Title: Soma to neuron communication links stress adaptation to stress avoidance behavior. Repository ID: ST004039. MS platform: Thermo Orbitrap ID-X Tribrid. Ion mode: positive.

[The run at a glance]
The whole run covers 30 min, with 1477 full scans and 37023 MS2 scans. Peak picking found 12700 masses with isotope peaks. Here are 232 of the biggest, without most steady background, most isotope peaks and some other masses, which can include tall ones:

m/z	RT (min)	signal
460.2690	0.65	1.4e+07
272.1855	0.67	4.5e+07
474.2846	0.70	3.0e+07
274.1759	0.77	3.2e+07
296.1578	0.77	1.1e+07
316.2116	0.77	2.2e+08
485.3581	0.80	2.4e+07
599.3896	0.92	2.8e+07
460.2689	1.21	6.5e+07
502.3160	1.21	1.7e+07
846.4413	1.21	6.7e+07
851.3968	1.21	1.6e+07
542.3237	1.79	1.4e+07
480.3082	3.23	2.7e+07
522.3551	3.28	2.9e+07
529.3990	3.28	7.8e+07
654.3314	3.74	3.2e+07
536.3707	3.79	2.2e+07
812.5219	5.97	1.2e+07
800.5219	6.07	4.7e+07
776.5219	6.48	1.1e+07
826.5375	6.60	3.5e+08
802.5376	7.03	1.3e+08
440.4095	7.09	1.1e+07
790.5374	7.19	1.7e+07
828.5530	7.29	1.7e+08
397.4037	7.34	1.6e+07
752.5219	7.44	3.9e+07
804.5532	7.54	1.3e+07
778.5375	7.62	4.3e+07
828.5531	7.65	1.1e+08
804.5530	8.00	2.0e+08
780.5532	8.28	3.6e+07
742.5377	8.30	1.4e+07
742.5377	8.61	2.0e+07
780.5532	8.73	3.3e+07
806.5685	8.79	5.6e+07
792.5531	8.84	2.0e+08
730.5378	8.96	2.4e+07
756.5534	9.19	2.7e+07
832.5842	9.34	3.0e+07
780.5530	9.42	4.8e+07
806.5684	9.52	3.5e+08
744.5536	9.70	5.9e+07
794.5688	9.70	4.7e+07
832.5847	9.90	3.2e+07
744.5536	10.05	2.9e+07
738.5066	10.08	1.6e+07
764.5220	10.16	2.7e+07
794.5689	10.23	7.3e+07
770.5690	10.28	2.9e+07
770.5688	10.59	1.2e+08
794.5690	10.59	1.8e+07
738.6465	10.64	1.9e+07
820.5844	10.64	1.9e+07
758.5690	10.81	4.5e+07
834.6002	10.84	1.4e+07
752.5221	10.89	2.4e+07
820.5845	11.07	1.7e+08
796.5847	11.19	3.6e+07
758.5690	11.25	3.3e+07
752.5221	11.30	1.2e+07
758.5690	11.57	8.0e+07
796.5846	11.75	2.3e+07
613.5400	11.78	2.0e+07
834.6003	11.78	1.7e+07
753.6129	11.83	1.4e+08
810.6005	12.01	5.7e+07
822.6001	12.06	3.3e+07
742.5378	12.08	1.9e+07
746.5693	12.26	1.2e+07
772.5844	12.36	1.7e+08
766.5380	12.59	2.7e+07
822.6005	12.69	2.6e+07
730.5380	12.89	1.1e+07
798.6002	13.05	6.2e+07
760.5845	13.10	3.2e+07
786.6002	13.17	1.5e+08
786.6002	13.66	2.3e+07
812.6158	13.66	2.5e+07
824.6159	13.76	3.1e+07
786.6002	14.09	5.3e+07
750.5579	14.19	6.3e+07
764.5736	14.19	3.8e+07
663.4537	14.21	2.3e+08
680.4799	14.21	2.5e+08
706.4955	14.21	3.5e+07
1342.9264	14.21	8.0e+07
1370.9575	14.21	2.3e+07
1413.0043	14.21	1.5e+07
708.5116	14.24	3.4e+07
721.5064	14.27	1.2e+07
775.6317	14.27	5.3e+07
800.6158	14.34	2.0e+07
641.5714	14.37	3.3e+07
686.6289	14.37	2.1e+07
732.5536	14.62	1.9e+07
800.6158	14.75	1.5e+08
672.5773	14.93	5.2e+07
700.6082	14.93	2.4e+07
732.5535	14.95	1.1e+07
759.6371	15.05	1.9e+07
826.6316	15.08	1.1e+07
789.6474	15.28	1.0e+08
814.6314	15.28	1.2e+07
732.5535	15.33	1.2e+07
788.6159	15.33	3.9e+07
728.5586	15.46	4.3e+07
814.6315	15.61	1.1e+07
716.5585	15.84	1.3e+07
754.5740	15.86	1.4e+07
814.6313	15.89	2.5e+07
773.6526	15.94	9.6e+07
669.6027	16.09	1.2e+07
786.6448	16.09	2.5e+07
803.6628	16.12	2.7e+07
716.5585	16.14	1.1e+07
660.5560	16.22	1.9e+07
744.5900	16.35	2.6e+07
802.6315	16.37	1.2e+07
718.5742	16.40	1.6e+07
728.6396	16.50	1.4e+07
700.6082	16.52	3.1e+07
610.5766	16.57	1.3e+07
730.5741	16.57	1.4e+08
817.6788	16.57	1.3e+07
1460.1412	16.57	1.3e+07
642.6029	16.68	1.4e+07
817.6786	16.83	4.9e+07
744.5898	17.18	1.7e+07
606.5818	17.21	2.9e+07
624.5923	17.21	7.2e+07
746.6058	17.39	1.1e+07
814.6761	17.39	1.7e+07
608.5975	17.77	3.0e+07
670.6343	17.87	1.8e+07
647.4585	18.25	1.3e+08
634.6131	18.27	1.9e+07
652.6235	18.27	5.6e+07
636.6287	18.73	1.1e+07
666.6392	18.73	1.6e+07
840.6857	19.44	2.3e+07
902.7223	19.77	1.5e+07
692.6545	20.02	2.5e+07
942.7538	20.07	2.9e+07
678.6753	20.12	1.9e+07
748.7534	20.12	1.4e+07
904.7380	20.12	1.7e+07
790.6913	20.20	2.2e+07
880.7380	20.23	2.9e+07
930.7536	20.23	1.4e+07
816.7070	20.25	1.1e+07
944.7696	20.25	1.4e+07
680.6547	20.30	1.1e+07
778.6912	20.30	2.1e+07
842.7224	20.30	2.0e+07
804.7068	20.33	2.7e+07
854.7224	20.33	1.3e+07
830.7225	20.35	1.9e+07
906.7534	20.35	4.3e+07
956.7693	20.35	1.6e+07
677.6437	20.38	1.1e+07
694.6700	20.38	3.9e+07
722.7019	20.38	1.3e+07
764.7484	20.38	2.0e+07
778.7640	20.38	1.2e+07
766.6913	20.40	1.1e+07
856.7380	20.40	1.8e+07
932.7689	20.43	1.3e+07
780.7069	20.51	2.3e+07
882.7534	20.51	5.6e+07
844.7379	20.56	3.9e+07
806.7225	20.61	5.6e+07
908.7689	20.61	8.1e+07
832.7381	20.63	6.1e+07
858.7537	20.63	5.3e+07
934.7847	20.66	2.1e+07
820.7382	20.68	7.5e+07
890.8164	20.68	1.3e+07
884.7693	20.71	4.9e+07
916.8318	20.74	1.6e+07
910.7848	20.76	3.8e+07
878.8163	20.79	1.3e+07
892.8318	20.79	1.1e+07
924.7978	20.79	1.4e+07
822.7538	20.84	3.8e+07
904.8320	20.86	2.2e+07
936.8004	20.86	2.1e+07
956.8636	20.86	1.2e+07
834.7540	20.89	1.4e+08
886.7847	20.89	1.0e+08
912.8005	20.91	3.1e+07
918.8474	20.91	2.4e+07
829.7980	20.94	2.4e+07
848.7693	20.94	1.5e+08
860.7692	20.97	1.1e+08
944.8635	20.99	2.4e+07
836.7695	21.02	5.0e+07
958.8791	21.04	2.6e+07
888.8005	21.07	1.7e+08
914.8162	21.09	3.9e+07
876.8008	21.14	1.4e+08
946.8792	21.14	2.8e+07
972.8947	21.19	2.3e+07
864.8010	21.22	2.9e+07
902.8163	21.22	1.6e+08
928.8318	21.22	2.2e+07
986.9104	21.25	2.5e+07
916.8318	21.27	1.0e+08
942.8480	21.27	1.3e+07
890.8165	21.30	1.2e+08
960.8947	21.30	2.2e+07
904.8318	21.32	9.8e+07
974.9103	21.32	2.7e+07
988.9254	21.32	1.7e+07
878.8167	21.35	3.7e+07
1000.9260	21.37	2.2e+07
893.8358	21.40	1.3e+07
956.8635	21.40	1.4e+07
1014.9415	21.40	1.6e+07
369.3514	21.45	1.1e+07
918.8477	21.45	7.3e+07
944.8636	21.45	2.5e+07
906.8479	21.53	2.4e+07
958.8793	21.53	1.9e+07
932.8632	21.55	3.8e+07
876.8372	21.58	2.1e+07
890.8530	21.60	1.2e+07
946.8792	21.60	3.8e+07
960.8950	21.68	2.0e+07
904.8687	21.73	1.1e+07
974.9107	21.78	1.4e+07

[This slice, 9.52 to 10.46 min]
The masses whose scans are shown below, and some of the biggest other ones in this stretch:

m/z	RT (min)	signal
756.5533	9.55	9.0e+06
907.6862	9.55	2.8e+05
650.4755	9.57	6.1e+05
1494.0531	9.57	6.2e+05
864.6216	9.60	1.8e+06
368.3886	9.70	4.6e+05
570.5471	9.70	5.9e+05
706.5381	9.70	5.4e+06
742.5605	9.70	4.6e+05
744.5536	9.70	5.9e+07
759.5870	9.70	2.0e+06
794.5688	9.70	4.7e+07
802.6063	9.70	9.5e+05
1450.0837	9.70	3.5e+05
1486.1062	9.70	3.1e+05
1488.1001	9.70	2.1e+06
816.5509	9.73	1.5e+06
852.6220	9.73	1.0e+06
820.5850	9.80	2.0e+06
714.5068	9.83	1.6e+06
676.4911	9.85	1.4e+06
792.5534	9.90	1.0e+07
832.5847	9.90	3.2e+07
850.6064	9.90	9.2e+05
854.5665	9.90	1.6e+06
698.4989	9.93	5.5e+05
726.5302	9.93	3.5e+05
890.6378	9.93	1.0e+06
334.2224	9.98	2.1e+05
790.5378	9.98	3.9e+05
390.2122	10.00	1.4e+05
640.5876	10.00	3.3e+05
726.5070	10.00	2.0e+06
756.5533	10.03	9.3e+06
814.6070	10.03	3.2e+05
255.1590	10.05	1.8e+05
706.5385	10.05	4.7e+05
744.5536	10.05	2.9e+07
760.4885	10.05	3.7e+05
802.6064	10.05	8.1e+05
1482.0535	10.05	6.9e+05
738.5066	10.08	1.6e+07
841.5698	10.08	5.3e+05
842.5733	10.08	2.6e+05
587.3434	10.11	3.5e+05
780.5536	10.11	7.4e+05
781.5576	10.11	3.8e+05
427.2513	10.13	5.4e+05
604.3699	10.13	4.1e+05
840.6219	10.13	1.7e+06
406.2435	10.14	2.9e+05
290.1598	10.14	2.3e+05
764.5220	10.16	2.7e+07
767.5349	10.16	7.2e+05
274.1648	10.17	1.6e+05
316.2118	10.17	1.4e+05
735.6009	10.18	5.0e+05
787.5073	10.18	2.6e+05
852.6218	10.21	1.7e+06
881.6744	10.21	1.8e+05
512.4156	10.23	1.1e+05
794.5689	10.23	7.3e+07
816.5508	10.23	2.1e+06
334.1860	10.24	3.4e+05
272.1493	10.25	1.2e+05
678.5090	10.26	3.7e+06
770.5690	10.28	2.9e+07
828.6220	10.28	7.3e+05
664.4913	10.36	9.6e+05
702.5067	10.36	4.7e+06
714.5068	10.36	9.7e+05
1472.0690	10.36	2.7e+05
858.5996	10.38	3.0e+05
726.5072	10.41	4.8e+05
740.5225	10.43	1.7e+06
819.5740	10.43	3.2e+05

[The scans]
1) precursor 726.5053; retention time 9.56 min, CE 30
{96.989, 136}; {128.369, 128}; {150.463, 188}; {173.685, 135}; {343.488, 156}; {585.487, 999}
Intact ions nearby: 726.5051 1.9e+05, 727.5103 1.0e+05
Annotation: Ion formula C40H73NO8P+; adduct and structure open. Likely class: Glycerophospholipids. This scan alone may not settle the call.
Peak formulas, by exact mass:
  m/z 585.487 C38H65O4+

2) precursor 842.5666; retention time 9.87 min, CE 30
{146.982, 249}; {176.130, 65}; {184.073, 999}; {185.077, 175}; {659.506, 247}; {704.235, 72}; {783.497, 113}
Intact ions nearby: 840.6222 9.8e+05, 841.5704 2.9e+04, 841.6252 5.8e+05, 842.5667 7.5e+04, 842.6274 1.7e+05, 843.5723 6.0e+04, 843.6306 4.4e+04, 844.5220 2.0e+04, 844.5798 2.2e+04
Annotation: Tentative composition C47H82NNaO8P+. Likely class: Glycerophospholipids. The spectrum may be mixed.
Peak formulas, by exact mass:
  m/z 146.982 C2H5NaO4P+

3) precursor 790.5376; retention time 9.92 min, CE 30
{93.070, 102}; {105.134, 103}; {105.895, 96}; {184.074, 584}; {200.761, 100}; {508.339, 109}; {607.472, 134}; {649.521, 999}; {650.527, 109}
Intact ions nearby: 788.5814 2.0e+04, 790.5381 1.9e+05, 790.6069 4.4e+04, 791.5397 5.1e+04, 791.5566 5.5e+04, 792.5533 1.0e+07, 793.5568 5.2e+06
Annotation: Ion formula C45H77NO8P+; adduct and structure open. This scan alone may not settle the call.

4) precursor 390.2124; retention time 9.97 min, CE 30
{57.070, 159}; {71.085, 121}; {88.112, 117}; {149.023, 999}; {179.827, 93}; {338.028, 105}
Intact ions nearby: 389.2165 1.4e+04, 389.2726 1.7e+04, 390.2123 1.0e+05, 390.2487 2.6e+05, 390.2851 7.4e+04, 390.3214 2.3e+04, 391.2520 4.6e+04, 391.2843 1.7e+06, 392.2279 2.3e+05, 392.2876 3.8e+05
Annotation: Tentative composition C18H32NO8+. This scan alone may not settle the call. The spectrum may be mixed.
Peak formulas, by exact mass:
  m/z 57.070 C4H9+
  m/z 71.085 C5H11+
  m/z 88.112 C5H14N+
  m/z 149.023 C8H5O3+

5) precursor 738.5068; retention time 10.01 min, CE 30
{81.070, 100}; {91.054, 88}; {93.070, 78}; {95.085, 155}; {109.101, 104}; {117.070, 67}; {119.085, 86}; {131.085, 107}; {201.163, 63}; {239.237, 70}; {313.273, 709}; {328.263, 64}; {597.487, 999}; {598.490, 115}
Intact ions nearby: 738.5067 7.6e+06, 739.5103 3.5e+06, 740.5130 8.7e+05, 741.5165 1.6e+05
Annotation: Fragments are those of a phosphatidylethanolamine. Mass fits PE 36:5, C41H72NO8P, as [M+H]+.
Peak formulas, by exact mass:
  m/z 81.070 C6H9+
  m/z 91.054 C7H7+
  m/z 93.070 C7H9+
  m/z 95.085 C7H11+
  m/z 109.101 C8H13+
  m/z 117.070 C9H9+
  m/z 119.085 C9H11+
  m/z 131.085 C10H11+
  m/z 201.163 C15H21+
  m/z 239.237 C16H31O+
  m/z 313.273 C19H37O3+
  m/z 328.263 C22H34NO+
  m/z 597.487 C39H65O4+

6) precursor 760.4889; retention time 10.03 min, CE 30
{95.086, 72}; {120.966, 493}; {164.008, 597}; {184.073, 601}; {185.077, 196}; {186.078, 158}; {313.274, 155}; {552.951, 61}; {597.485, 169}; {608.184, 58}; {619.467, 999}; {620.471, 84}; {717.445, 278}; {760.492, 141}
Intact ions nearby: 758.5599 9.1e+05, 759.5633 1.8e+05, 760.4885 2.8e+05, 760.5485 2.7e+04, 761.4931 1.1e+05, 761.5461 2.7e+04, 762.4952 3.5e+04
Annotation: Appears at about the same time as scan 5, and the two masses fit one molecule, C41H72NO8P, as [M+H]+ there and [M+Na]+ here. So this ion is probably C41H72NNaO8P+.

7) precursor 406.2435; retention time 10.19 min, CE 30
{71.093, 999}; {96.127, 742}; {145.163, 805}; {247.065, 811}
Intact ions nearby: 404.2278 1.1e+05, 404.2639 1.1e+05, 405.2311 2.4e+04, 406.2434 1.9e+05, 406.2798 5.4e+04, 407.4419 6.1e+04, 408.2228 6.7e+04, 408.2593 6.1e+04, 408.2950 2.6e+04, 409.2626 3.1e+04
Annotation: Tentative composition C19H36NO8+. This scan alone may not settle the call. Much of the strong signal is not assigned to this ion.

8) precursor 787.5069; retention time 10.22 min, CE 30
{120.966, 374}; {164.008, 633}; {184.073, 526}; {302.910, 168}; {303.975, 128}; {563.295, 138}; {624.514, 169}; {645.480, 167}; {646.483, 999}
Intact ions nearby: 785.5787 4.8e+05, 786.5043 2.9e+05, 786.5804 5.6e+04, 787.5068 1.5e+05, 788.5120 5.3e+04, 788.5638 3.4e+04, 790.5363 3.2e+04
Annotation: Ion formula C43H74NNaO8P+; adduct and structure open. Likely class: Glycerophospholipids. The selected precursor is its M+1 isotope peak.

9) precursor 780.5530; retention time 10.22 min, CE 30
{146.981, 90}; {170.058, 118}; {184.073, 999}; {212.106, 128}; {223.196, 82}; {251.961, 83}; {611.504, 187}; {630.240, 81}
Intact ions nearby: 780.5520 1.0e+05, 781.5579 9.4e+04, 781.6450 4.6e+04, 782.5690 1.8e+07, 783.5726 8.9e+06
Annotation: Ion C44H79NO8P+, likely [M+H]+ of C44H78NO8P; structure open. Likely class: Glycerophospholipids.
Peak formulas, by exact mass:
  m/z 170.058 C4H13NO4P+
  m/z 184.073 C5H15NO4P+
  m/z 212.106 C14H14NO+
  m/z 611.504 C40H67O4+
Possible structures for C44H78NO8P [M+H]+ (probability):
  PE-NMe2(22:5(7Z,10Z,13Z,16Z,19Z)/15:0), CCC=CCC=CCC=CCC=CCC=CCCCCCC(=O)OCC(COP(=O)(O)OCCN(C)C)OC(=O)CCCCCCCCCCCCCC, p=0.11
  PE-NMe2(15:0/22:5(7Z,10Z,13Z,16Z,19Z)), CCC=CCC=CCC=CCC=CCC=CCCCCCC(=O)OC(COC(=O)CCCCCCCCCCCCCC)COP(=O)(O)OCCN(C)C, p=0.06
  not listed, p=0.83

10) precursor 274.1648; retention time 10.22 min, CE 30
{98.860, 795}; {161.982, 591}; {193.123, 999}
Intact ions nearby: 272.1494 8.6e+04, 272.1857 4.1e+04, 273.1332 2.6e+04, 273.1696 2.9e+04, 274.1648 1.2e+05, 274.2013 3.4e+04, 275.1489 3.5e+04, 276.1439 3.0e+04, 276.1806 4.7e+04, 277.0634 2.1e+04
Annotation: Tentative composition C13H24NO5+. This scan alone may not settle the call.

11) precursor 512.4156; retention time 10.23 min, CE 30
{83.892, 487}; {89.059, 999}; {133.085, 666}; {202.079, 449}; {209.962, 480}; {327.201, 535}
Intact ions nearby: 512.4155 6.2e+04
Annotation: Ion C26H58NO8+, likely [M+NH4]+ of C26H54O8; structure open. Likely class: Organooxygen compounds.
Peak formulas, by exact mass:
  m/z 89.059 C4H9O2+
  m/z 133.085 C6H13O3+
  m/z 327.201 C14H31O8+

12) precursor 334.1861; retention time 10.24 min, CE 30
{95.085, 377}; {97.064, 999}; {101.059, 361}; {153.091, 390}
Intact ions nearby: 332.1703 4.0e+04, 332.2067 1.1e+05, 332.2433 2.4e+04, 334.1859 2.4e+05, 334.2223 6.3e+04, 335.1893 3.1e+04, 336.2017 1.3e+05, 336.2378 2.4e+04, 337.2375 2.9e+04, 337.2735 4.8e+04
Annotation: Tentative composition C15H28NO7+. This scan alone may not settle the call.
Peak formulas, by exact mass:
  m/z 95.085 C7H11+
  m/z 97.064 C6H9O+
  m/z 101.059 C5H9O2+
  m/z 153.091 C9H13O2+

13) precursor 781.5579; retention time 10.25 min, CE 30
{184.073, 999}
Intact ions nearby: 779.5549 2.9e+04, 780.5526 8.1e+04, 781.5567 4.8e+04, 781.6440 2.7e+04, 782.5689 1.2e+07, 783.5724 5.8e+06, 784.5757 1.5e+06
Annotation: Probably PC 36:5, C44H78NO8P, as [M+H]+. The selected precursor is its M+1 isotope peak.

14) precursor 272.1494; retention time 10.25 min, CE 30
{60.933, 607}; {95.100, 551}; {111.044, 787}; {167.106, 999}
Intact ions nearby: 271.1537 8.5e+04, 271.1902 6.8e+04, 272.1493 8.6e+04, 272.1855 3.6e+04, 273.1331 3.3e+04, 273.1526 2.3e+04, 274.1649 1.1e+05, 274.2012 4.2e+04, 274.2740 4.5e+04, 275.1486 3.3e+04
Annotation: Tentative composition C13H22NO5+. This scan alone may not settle the call.
Peak formulas, by exact mass:
  m/z 111.044 C6H7O2+
  m/z 167.106 C10H15O2+

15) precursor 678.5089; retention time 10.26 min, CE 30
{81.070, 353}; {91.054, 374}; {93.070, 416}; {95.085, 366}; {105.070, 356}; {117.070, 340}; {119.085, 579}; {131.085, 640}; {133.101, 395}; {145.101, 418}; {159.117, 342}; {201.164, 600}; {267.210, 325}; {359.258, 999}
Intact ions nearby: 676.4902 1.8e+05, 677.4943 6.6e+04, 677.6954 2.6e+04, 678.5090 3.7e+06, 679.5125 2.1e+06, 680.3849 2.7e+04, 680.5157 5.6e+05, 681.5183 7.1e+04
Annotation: Tentative composition C43H68NO5+.
Peak formulas, by exact mass:
  m/z 81.070 C6H9+
  m/z 91.054 C7H7+
  m/z 93.070 C7H9+
  m/z 95.085 C7H11+
  m/z 105.070 C8H9+
  m/z 117.070 C9H9+
  m/z 119.085 C9H11+
  m/z 131.085 C10H11+
  m/z 133.101 C10H13+
  m/z 145.101 C11H13+
  m/z 159.117 C12H15+
  m/z 201.164 C15H21+
  m/z 267.210 C20H27+
  m/z 359.258 C23H35O3+

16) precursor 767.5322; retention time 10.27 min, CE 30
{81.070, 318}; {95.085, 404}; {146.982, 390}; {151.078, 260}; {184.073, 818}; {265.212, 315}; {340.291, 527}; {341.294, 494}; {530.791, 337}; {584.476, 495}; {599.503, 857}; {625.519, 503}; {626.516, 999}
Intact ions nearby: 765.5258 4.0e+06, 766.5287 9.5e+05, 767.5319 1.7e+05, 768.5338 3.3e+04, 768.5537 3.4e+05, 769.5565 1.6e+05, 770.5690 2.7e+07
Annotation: Tentative composition C42H76N2O8P+. This ion alone may not settle the call.
Peak formulas, by exact mass:
  m/z 81.070 C6H9+
  m/z 95.085 C7H11+
  m/z 184.073 C5H15NO4P+
  m/z 265.212 C12H29N2O4+
  m/z 341.294 C23H37N2+
  m/z 599.503 C39H67O4+

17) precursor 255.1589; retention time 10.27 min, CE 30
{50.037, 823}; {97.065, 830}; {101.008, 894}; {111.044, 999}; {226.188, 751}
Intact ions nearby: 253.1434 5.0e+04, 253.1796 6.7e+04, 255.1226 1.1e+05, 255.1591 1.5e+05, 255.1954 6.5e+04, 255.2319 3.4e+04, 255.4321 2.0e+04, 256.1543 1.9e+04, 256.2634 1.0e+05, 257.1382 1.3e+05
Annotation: Tentative composition C14H23O4+. This scan alone may not settle the call. The spectrum may be mixed.

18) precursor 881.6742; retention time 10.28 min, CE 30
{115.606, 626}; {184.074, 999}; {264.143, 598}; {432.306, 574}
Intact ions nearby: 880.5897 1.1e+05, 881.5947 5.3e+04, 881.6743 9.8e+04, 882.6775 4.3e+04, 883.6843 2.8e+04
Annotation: Ion C50H94N2O8P+, likely [M+NH4]+ of C50H90NO8P; structure open.

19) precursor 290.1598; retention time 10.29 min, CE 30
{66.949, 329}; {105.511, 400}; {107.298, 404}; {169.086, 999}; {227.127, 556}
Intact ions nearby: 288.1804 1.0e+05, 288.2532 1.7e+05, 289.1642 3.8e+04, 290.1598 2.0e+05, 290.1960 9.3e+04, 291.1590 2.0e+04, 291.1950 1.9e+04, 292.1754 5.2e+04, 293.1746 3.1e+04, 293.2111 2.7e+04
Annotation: Tentative composition C13H24NO6+.
Peak formulas, by exact mass:
  m/z 169.086 C9H13O3+
  m/z 227.127 C12H19O4+ loss of CH5NO2

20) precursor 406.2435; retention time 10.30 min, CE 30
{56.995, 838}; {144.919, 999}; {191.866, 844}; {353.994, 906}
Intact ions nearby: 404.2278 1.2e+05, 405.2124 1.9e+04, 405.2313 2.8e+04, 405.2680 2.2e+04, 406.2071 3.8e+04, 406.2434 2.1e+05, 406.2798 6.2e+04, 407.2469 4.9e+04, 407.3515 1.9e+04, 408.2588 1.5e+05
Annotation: Tentative composition C19H36NO8+. This scan alone may not settle the call. Much of the strong signal is not assigned to this ion.

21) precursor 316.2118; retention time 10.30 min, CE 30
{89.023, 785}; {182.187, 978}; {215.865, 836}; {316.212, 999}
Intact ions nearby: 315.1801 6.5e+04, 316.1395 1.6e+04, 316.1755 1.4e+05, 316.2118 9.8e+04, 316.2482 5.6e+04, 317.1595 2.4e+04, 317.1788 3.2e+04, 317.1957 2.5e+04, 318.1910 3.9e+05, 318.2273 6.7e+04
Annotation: Tentative composition C16H30NO5+. This scan alone may not settle the call. The spectrum may be mixed.

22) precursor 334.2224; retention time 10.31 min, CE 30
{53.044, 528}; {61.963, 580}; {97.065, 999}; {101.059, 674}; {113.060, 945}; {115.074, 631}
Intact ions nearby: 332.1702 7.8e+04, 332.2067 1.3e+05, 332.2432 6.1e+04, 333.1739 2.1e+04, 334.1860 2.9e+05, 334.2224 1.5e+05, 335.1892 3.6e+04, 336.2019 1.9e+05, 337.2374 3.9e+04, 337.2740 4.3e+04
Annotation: Tentative composition C16H32NO6+. The spectrum may be mixed.
Peak formulas, by exact mass:
  m/z 97.065 C6H9O+
  m/z 101.059 C5H9O2+
  m/z 113.060 C6H9O2+
  m/z 115.074 C6H11O2+

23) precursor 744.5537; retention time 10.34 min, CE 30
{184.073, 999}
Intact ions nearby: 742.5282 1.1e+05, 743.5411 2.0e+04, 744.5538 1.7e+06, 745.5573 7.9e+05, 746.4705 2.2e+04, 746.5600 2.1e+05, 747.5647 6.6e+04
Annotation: Ion C41H79NO8P+, likely [M+H]+ of C41H78NO8P; structure open. Likely class: Glycerophospholipids.
Peak formulas, by exact mass:
  m/z 184.073 C5H15NO4P+

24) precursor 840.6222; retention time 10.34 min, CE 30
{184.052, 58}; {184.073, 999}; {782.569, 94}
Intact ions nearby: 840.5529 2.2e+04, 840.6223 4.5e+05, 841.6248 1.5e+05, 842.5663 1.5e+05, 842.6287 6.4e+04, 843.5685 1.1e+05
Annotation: Tentative composition C46H87N3O8P+. This ion alone may not settle the call.
Peak formulas, by exact mass:
  m/z 184.073 C5H15NO4P+
  m/z 782.569 C44H81NO8P+ loss of C2H6N2

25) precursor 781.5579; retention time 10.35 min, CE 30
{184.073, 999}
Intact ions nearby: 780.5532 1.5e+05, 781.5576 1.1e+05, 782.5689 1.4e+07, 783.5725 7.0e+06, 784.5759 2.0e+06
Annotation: Tentatively the lipid PC 36:5 (C44H78NO8P, [M+H]+). The selected precursor is its M+1 isotope peak.

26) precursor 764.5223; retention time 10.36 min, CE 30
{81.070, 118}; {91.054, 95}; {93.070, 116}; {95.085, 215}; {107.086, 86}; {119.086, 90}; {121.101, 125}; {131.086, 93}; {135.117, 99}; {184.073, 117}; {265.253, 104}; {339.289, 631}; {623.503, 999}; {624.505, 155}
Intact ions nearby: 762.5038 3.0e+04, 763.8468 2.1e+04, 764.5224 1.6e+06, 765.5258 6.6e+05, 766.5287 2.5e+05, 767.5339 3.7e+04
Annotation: Ion formula C43H75NO8P+; adduct and structure open. Likely class: Glycerophospholipids.
Peak formulas, by exact mass:
  m/z 81.070 C6H9+
  m/z 91.054 C7H7+
  m/z 93.070 C7H9+
  m/z 95.085 C7H11+
  m/z 107.086 C8H11+
  m/z 119.086 C9H11+
  m/z 121.101 C9H13+
  m/z 131.086 C10H11+
  m/z 135.117 C10H15+
  m/z 184.073 C5H15NO4P+
  m/z 265.253 C18H33O+
  m/z 339.289 C21H39O3+
  m/z 623.503 C41H67O4+

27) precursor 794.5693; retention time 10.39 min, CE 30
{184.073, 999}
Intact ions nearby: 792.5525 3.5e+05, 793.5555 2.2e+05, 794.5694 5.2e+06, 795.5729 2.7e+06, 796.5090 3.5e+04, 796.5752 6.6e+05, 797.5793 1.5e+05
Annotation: Ion C45H81NO8P+, likely [M+H]+ of C45H80NO8P; structure open. Likely class: Glycerophospholipids.
Peak formulas, by exact mass:
  m/z 184.073 C5H15NO4P+

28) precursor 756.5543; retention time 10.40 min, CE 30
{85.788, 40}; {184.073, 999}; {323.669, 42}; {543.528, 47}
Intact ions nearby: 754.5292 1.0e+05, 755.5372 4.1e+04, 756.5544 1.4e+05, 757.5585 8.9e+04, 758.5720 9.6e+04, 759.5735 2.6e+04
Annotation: Ion C42H79NO8P+, likely [M+H]+ of C42H78NO8P; structure open. Likely class: Glycerophospholipids.
Peak formulas, by exact mass:
  m/z 184.073 C5H15NO4P+

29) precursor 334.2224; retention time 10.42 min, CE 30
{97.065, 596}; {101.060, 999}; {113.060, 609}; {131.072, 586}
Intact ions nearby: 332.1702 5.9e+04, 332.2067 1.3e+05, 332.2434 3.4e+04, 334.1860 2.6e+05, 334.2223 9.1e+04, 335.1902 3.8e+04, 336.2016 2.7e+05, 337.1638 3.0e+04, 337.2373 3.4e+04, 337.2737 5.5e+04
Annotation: Ion formula C16H32NO6+; adduct and structure open.
Peak formulas, by exact mass:
  m/z 97.065 C6H9O+
  m/z 101.060 C5H9O2+
  m/z 113.060 C6H9O2+

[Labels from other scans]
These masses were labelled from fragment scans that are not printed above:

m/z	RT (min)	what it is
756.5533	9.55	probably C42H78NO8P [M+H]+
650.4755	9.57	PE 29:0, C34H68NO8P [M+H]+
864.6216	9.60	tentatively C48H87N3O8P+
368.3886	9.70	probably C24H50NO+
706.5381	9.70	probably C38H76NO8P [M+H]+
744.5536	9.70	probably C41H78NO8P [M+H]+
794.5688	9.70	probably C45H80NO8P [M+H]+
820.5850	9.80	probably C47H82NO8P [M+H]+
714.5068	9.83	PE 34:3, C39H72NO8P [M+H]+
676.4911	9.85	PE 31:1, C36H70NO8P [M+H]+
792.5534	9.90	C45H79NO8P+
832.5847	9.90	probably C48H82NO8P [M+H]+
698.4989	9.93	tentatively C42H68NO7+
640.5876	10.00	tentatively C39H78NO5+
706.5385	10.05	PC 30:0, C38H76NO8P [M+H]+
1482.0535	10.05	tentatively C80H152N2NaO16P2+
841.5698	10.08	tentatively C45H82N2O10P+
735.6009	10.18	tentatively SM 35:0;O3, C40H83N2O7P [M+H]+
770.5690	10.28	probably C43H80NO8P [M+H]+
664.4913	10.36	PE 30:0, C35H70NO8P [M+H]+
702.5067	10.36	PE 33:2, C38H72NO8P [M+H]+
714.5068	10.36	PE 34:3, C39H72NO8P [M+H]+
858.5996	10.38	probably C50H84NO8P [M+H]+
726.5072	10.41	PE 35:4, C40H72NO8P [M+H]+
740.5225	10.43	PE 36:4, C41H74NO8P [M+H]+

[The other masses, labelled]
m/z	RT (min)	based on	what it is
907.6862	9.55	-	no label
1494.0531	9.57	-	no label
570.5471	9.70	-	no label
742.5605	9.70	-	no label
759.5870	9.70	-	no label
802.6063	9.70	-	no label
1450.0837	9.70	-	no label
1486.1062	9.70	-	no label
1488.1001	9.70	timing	probably [2M+H]+ of the molecule that gives 744.5536 (C41H78NO8P)
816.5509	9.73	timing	probably [M+Na]+ of the molecule that gives 794.5688 (C45H80NO8P)
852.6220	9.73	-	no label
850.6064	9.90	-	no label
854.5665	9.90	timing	probably [M+Na]+ of the molecule that gives 832.5847 (C48H82NO8P)
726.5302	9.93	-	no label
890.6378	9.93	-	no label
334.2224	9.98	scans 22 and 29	tentatively C16H32NO6+ (the spectrum may be mixed)
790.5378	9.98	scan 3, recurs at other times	probably C45H77NO8P+ (perhaps background, or a peak's tail)
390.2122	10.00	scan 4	tentatively C18H32NO8+ (the spectrum may be mixed)
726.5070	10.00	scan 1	probably C40H73NO8P+
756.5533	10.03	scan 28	probably C42H78NO8P [M+H]+
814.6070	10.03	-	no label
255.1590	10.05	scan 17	tentatively C14H23O4+ (the spectrum may be mixed)
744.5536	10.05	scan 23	probably C41H78NO8P [M+H]+
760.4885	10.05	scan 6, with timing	probably [M+Na]+ of the molecule that gives 738.5066 (PE 36:5)
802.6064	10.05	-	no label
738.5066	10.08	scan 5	PE 36:5, C41H72NO8P [M+H]+
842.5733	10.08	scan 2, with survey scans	probably an isotope peak of 841.5698, and not the ion that its scan alone suggests
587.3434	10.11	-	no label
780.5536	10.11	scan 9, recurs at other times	probably C44H78NO8P [M+H]+ (perhaps background, or a peak's tail)
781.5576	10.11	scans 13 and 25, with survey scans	probably an isotope peak of 780.5536
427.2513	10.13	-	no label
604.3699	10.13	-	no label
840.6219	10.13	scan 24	tentatively C46H87N3O8P+
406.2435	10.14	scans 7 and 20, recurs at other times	tentatively C19H36NO8+ (the spectrum may be mixed) (perhaps background, or a peak's tail)
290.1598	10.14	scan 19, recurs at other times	tentatively C13H24NO6+ (perhaps background, or a peak's tail)
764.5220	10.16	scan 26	C43H75NO8P+
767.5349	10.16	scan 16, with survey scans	probably an isotope peak of 764.5220, and not the ion that its scan alone suggests
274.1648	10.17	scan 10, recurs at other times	tentatively C13H24NO5+ (perhaps background, or a peak's tail)
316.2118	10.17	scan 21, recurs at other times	tentatively C16H30NO5+ (the spectrum may be mixed) (perhaps background, or a peak's tail)
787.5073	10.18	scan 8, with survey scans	probably an isotope peak of 786.5037
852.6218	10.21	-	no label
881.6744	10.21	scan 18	probably C50H90NO8P [M+NH4]+
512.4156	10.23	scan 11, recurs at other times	probably C26H54O8 [M+NH4]+ (perhaps background, or a peak's tail)
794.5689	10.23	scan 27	probably C45H80NO8P [M+H]+
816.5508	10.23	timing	probably [M+Na]+ of the molecule that gives 794.5689 (C45H80NO8P)
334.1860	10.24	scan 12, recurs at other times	tentatively C15H28NO7+ (perhaps background, or a peak's tail)
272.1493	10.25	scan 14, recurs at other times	tentatively C13H22NO5+ (perhaps background, or a peak's tail)
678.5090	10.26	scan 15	tentatively C43H68NO5+
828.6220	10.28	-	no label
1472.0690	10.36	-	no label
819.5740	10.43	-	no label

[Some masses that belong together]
- At 9.70 min, 2 masses probably come from one molecule, C41H78NO8P: 744.5536 [M+H]+ and 1488.1001 [2M+H]+.
- At 9.70 min, 2 masses probably come from one molecule, C45H80NO8P: 794.5688 [M+H]+ and 816.5509 [M+Na]+.
- At 9.90 min, 2 masses probably come from one molecule, C48H82NO8P: 832.5847 [M+H]+ and 854.5665 [M+Na]+.
- At 10.08 min, 2 masses probably come from one molecule, PE 36:5 (C41H72NO8P): 738.5066 [M+H]+ and 760.4885 [M+Na]+.
- At 10.23 min, 2 masses probably come from one molecule, C45H80NO8P: 794.5689 [M+H]+ and 816.5508 [M+Na]+.